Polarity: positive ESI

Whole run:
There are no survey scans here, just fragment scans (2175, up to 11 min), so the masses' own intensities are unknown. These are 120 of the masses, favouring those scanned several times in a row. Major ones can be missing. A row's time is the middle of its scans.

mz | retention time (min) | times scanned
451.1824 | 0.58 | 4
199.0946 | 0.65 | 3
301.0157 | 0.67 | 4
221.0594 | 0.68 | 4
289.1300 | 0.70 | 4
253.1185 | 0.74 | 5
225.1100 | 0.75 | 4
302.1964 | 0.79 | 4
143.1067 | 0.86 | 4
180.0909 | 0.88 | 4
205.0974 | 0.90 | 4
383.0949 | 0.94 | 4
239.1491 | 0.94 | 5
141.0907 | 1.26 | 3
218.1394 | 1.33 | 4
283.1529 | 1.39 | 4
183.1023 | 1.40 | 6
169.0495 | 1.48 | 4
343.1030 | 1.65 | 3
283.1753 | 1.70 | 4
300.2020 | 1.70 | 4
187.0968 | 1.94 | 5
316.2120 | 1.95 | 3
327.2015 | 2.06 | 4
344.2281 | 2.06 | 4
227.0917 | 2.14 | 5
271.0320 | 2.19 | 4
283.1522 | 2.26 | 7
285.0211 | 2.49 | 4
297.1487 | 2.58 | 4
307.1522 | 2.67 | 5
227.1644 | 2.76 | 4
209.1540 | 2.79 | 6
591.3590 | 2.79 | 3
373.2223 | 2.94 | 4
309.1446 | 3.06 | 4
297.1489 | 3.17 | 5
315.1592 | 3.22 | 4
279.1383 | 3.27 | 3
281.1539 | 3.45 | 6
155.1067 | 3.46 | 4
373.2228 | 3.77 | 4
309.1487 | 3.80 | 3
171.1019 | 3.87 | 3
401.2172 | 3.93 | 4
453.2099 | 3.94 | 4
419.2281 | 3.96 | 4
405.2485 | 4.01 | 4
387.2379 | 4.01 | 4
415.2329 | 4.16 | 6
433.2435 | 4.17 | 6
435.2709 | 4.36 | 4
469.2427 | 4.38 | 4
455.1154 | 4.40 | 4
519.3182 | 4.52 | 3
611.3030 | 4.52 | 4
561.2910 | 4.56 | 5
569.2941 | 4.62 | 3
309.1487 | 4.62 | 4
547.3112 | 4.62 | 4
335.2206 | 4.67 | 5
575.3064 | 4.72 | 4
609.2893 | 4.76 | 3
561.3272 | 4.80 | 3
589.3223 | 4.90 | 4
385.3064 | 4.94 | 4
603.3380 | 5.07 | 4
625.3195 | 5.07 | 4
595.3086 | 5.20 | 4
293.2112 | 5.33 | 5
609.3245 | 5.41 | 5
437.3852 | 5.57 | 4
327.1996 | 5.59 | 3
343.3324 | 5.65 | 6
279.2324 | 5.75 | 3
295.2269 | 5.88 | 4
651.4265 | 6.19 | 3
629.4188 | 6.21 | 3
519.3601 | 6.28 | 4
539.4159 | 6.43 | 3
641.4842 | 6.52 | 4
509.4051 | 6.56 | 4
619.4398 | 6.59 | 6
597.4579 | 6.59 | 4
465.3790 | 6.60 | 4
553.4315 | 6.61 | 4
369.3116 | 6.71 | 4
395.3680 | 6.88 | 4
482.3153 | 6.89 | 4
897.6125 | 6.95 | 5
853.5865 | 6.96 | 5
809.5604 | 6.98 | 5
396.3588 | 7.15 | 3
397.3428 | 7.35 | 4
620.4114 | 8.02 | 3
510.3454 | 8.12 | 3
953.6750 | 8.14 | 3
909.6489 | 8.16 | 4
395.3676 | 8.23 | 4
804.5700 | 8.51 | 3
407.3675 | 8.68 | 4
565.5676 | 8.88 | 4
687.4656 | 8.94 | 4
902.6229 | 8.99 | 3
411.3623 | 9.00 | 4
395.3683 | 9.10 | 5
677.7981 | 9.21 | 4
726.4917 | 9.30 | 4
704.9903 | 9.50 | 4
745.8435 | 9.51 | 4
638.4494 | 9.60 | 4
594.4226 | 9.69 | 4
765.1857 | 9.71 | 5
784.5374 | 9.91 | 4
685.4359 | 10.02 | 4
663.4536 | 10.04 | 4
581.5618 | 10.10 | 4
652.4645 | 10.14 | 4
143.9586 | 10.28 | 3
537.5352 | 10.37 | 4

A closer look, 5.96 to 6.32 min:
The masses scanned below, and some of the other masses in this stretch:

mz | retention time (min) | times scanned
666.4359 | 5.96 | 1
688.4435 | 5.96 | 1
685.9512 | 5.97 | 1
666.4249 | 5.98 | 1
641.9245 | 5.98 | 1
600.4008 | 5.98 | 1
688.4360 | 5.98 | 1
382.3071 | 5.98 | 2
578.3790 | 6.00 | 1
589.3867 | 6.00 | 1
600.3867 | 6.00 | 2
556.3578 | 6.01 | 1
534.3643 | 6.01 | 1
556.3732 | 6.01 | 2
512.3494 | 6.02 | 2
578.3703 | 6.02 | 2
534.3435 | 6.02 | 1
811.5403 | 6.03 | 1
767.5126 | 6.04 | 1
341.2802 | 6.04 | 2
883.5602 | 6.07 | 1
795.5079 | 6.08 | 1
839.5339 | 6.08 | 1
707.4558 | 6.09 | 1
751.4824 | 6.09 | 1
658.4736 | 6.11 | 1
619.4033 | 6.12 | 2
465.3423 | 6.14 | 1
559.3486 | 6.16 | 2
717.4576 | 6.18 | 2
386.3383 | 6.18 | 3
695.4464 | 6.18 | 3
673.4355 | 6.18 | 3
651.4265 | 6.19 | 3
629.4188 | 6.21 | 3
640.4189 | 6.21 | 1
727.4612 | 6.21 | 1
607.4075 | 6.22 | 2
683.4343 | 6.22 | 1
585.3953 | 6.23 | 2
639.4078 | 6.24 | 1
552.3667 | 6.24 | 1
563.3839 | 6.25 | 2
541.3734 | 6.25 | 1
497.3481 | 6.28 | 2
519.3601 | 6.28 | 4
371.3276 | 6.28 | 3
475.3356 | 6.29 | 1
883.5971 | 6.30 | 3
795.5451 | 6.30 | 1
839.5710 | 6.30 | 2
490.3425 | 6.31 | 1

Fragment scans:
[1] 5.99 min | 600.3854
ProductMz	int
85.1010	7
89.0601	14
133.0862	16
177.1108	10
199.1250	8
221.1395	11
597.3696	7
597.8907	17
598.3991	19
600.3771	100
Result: Low-mass fragments fit 89.0601 C4H9O2+, 85.1010 C6H13+. Often a marker: 89.0601 (polyethylene glycol unit); isomers are possible.

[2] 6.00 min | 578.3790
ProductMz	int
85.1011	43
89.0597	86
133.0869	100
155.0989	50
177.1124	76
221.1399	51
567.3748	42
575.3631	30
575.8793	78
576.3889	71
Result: Low-mass fragments fit 89.0597 C4H9O2+, 85.1011 C6H13+. Often a marker: 89.0597 (polyethylene glycol unit); isomers are possible.

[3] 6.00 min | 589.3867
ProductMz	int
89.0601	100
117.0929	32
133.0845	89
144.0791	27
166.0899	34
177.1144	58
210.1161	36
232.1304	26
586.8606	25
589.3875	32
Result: Low-mass fragments fit 89.0601 C4H9O2+. Often a marker: 89.0601 (polyethylene glycol unit); isomers are possible.

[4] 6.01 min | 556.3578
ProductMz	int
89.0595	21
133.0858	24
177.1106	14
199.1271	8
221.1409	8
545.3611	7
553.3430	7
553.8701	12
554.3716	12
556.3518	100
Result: Low-mass fragments fit 89.0595 C4H9O2+. Often a marker: 89.0595 (polyethylene glycol unit); isomers are possible.

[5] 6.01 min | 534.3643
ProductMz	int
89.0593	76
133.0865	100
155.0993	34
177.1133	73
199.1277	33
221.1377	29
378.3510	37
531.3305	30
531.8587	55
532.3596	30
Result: Not annotated.

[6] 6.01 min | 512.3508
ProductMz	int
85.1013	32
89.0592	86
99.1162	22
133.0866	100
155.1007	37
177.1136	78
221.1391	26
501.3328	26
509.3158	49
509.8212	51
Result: Low-mass fragments fit 85.1013 C6H13+.

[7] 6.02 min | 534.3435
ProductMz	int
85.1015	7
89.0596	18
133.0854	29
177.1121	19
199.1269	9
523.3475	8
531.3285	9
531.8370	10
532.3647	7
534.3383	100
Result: Low-mass fragments fit 89.0596 C4H9O2+, 85.1015 C6H13+. Often a marker: 89.0596 (polyethylene glycol unit); isomers are possible.

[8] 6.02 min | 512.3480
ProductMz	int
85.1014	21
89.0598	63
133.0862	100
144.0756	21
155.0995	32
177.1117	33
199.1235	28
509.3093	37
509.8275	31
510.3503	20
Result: Low-mass fragments fit 89.0598 C4H9O2+, 85.1014 C6H13+. Often a marker: 89.0598 (polyethylene glycol unit); isomers are possible.

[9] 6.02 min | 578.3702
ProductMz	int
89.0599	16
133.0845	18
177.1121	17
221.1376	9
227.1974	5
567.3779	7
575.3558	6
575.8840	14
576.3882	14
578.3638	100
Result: Low-mass fragments fit 89.0599 C4H9O2+. Often a marker: 89.0599 (polyethylene glycol unit); isomers are possible.

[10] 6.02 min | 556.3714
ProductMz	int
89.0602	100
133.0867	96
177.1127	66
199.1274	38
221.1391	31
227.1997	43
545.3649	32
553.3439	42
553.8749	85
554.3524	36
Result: Low-mass fragments fit 89.0602 C4H9O2+. Often a marker: 89.0602 (polyethylene glycol unit); isomers are possible.

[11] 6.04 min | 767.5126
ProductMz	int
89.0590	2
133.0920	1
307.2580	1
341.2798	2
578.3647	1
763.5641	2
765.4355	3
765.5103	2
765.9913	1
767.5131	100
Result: Best ion formula, uncertain: C37H76NaO14+. This ion alone may not settle the call.

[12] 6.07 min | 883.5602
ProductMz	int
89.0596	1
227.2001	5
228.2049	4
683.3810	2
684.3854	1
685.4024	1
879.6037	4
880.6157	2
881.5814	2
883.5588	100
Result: Composition C42H84NaO17+; not identified further. This ion alone may not settle the call.

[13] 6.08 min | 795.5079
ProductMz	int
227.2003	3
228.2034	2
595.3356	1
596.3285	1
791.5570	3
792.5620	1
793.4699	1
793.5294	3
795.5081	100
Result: Composition C38H76NaO15+; not identified further. This ion alone may not settle the call.

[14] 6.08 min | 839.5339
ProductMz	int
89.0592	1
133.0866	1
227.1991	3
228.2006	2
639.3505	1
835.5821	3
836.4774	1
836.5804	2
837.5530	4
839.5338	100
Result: Best ion formula, uncertain: C40H80NaO16+. This ion alone may not settle the call.

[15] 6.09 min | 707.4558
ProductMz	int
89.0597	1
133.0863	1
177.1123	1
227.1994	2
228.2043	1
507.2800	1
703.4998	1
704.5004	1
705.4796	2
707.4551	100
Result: Best ion formula, uncertain: C34H68NaO13+.

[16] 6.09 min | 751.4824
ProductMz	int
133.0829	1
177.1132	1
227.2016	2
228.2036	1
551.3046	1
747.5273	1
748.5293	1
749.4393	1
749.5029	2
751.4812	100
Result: Best ion formula, uncertain: C36H72NaO14+.

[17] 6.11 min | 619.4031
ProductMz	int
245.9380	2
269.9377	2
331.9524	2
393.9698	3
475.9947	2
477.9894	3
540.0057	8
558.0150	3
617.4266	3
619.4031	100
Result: Best ion formula, uncertain: C30H60NaO11+. This scan alone may not settle the call.

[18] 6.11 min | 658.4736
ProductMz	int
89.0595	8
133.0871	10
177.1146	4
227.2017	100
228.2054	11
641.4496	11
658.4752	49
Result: Likely CCCCCCCCCCCC(=O)OCCOCCOCCOCCOCCOCCOCCOCCOCCOCCO or a close isomer (C32H64O12, [M+NH4]+).
Fragment ions: 89.0595: C4H9O2+; 227.2017: C14H27O2+; 641.4496: C32H65O12+ loss of NH3; 658.4752: precursor

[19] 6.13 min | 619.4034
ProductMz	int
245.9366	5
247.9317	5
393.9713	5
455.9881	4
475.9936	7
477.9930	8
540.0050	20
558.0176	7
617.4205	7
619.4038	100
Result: Best ion formula, uncertain: C30H60NaO11+. This scan alone may not settle the call.

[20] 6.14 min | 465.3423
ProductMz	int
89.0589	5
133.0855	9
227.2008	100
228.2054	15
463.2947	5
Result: Best ion formula, uncertain: C24H49O8+. This scan alone may not settle the call.
Fragment ions: 89.0589: C4H9O2+; 227.2008: C14H27O2+
Candidates for C24H48O8 [M+H]+, with the chance of each: CCCCCCCCCCCC(=O)OCCOCCOCCOCCOCCOCCO, p=24%; C=C(COCCOCCOCCOCCOCCO)OCOCCCCCCCCCC, p=3%; other, p=73%

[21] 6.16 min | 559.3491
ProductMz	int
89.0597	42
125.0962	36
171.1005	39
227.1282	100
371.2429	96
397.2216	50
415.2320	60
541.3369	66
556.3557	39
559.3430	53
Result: Low-mass fragments fit 125.0962 C8H13O+, 89.0597 C4H9O2+. Often a marker: 89.0597 (polyethylene glycol unit); isomers are possible.

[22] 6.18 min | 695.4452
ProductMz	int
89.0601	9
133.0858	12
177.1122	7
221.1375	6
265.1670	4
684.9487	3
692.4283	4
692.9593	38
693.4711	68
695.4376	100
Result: Low-mass fragments fit 89.0601 C4H9O2+.

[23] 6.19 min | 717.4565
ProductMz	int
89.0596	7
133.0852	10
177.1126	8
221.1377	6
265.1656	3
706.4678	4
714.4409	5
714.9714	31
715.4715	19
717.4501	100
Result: Low-mass fragments fit 89.0596 C4H9O2+. Often a marker: 89.0596 (polyethylene glycol unit); isomers are possible.

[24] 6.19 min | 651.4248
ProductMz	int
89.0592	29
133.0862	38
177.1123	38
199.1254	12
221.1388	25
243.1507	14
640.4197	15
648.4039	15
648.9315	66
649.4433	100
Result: No annotation.

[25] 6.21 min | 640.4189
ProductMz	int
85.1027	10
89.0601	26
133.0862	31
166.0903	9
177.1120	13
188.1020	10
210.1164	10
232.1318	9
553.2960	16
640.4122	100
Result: Low-mass fragments fit 89.0601 C4H9O2+. Often a marker: 89.0601 (polyethylene glycol unit); isomers are possible.

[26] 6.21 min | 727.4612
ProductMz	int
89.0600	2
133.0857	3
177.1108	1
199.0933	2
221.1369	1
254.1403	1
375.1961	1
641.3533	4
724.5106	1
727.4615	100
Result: Best ion formula, uncertain: C39H67O12+. This scan alone may not settle the call.

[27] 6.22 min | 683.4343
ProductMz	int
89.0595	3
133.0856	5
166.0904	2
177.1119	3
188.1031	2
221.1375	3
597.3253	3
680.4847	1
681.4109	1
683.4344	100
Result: Best ion formula, uncertain: C37H63O11+. This scan alone may not settle the call.

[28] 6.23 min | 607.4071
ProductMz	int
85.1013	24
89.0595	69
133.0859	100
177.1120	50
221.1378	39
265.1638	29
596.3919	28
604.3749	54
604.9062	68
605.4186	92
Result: Low-mass fragments fit 89.0595 C4H9O2+, 85.1013 C6H13+. Often a marker: 89.0595 (polyethylene glycol unit); isomers are possible.

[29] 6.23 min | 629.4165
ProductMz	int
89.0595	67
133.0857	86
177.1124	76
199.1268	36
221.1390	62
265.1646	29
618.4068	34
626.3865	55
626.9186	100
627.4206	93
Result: Low-mass fragments fit 89.0595 C4H9O2+. Often a marker: 89.0595 (polyethylene glycol unit); isomers are possible.

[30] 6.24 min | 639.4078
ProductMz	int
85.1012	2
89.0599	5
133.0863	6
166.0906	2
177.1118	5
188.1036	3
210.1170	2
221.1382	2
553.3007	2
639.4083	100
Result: [M+Na]+ of C33H60O10; best candidate, uncertain: Nonoxynol-9, CCCCCCCCCc1ccc(OCCOCCOCCOCCOCCOCCOCCOCCOCCO)cc1. This scan alone may not settle the call.
Fragment ions: 85.1012: C6H13+; 89.0599: C4H9O2+; 221.1382: C10H21O5+; 639.4083: precursor
Candidates for C33H60O10 [M+Na]+, with the chance of each: Nonoxynol-9, CCCCCCCCCc1ccc(OCCOCCOCCOCCOCCOCCOCCOCCOCCO)cc1, p=52%; other, p=48%

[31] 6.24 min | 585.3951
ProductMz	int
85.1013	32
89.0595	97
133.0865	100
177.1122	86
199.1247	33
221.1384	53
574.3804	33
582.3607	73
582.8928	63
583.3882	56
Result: Low-mass fragments fit 89.0595 C4H9O2+, 85.1013 C6H13+. Often a marker: 89.0595 (polyethylene glycol unit); isomers are possible.

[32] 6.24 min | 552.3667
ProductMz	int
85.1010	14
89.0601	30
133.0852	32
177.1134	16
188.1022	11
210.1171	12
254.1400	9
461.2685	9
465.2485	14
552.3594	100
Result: Low-mass fragments fit 89.0601 C4H9O2+, 85.1010 C6H13+. Often a marker: 89.0601 (polyethylene glycol unit); isomers are possible.

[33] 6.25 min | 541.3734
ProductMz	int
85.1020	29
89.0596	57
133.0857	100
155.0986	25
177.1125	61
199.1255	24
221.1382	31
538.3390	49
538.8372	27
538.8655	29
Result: Tentative formulas, best first: C30H53O8+ 0.23. Low-mass fragments fit 89.0596 C4H9O2+. Often a marker: 89.0596 (polyethylene glycol unit); isomers are possible.

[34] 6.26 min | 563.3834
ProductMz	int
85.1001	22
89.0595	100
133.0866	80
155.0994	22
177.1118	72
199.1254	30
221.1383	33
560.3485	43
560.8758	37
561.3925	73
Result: Low-mass fragments fit 89.0595 C4H9O2+. Often a marker: 89.0595 (polyethylene glycol unit); isomers are possible.

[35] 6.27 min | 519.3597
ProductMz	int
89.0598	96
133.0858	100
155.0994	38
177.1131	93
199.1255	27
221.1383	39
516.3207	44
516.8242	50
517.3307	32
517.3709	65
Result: Low-mass fragments fit 89.0598 C4H9O2+. Often a marker: 89.0598 (polyethylene glycol unit); isomers are possible.

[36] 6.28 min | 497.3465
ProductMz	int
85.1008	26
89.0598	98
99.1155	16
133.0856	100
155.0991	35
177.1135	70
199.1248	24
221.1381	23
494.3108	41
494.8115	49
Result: Low-mass fragments fit 89.0598 C4H9O2+. Often a marker: 89.0598 (polyethylene glycol unit); isomers are possible.

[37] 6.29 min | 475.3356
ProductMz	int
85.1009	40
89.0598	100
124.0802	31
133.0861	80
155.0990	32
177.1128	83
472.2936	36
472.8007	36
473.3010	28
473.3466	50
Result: Low-mass fragments fit 89.0598 C4H9O2+, 85.1009 C6H13+. Often a marker: 89.0598 (polyethylene glycol unit); isomers are possible.

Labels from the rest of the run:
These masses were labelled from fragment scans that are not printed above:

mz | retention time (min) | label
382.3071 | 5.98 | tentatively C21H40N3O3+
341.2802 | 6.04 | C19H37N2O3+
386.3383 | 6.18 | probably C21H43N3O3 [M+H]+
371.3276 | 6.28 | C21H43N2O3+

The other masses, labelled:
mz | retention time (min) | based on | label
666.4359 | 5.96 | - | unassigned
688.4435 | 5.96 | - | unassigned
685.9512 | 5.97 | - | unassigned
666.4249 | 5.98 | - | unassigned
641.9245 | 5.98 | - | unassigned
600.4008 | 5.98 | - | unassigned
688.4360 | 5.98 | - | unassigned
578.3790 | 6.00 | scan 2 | unassigned
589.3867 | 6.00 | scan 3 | unassigned
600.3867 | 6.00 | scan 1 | unassigned
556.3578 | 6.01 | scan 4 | unassigned
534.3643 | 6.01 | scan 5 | unassigned
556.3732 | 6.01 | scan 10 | unassigned
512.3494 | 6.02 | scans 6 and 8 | unassigned
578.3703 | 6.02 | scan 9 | unassigned
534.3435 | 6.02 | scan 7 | unassigned
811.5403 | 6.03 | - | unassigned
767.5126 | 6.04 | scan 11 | tentatively C37H76NaO14+
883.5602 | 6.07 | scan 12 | probably C42H84NaO17+, in a PEG-type series, so probably a contaminant
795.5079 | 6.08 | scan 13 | probably C38H76NaO15+, in a PEG-type series, so probably a contaminant
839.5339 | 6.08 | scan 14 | tentatively C40H80NaO16+, in a PEG-type series, so probably a contaminant
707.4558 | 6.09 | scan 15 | tentatively C34H68NaO13+, in a PEG-type series, so probably a contaminant
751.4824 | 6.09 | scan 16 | tentatively C36H72NaO14+, in a PEG-type series, so probably a contaminant
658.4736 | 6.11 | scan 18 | likely CCCCCCCCCCCC(=O)OCCOCCOCCOCCOCCOCCOCCOCCOCCOCCO or an isomer, C32H64O12 [M+NH4]+, usually a lab contaminant
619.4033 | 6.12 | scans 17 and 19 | tentatively C30H60NaO11+
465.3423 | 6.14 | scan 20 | tentatively C24H49O8+
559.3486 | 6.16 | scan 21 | unassigned
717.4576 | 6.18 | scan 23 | unassigned
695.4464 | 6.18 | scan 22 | unassigned
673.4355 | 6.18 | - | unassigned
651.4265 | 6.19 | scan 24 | unassigned
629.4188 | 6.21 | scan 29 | unassigned
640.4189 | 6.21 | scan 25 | unassigned
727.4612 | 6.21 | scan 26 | tentatively C39H67O12+
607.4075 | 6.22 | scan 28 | unassigned
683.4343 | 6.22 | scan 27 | tentatively C37H63O11+
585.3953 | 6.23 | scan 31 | unassigned
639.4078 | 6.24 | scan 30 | tentatively Nonoxynol-9, C33H60O10 [M+Na]+, usually a lab contaminant
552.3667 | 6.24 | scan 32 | unassigned
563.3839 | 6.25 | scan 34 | unassigned
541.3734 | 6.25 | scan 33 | unassigned
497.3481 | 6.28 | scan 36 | unassigned
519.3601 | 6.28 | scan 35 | unassigned
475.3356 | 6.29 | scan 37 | unassigned
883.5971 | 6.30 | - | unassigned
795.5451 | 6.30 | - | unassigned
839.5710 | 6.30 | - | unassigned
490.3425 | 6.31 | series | probably an ethoxylated polymer, one of a series 44.026 Da apart in neutral mass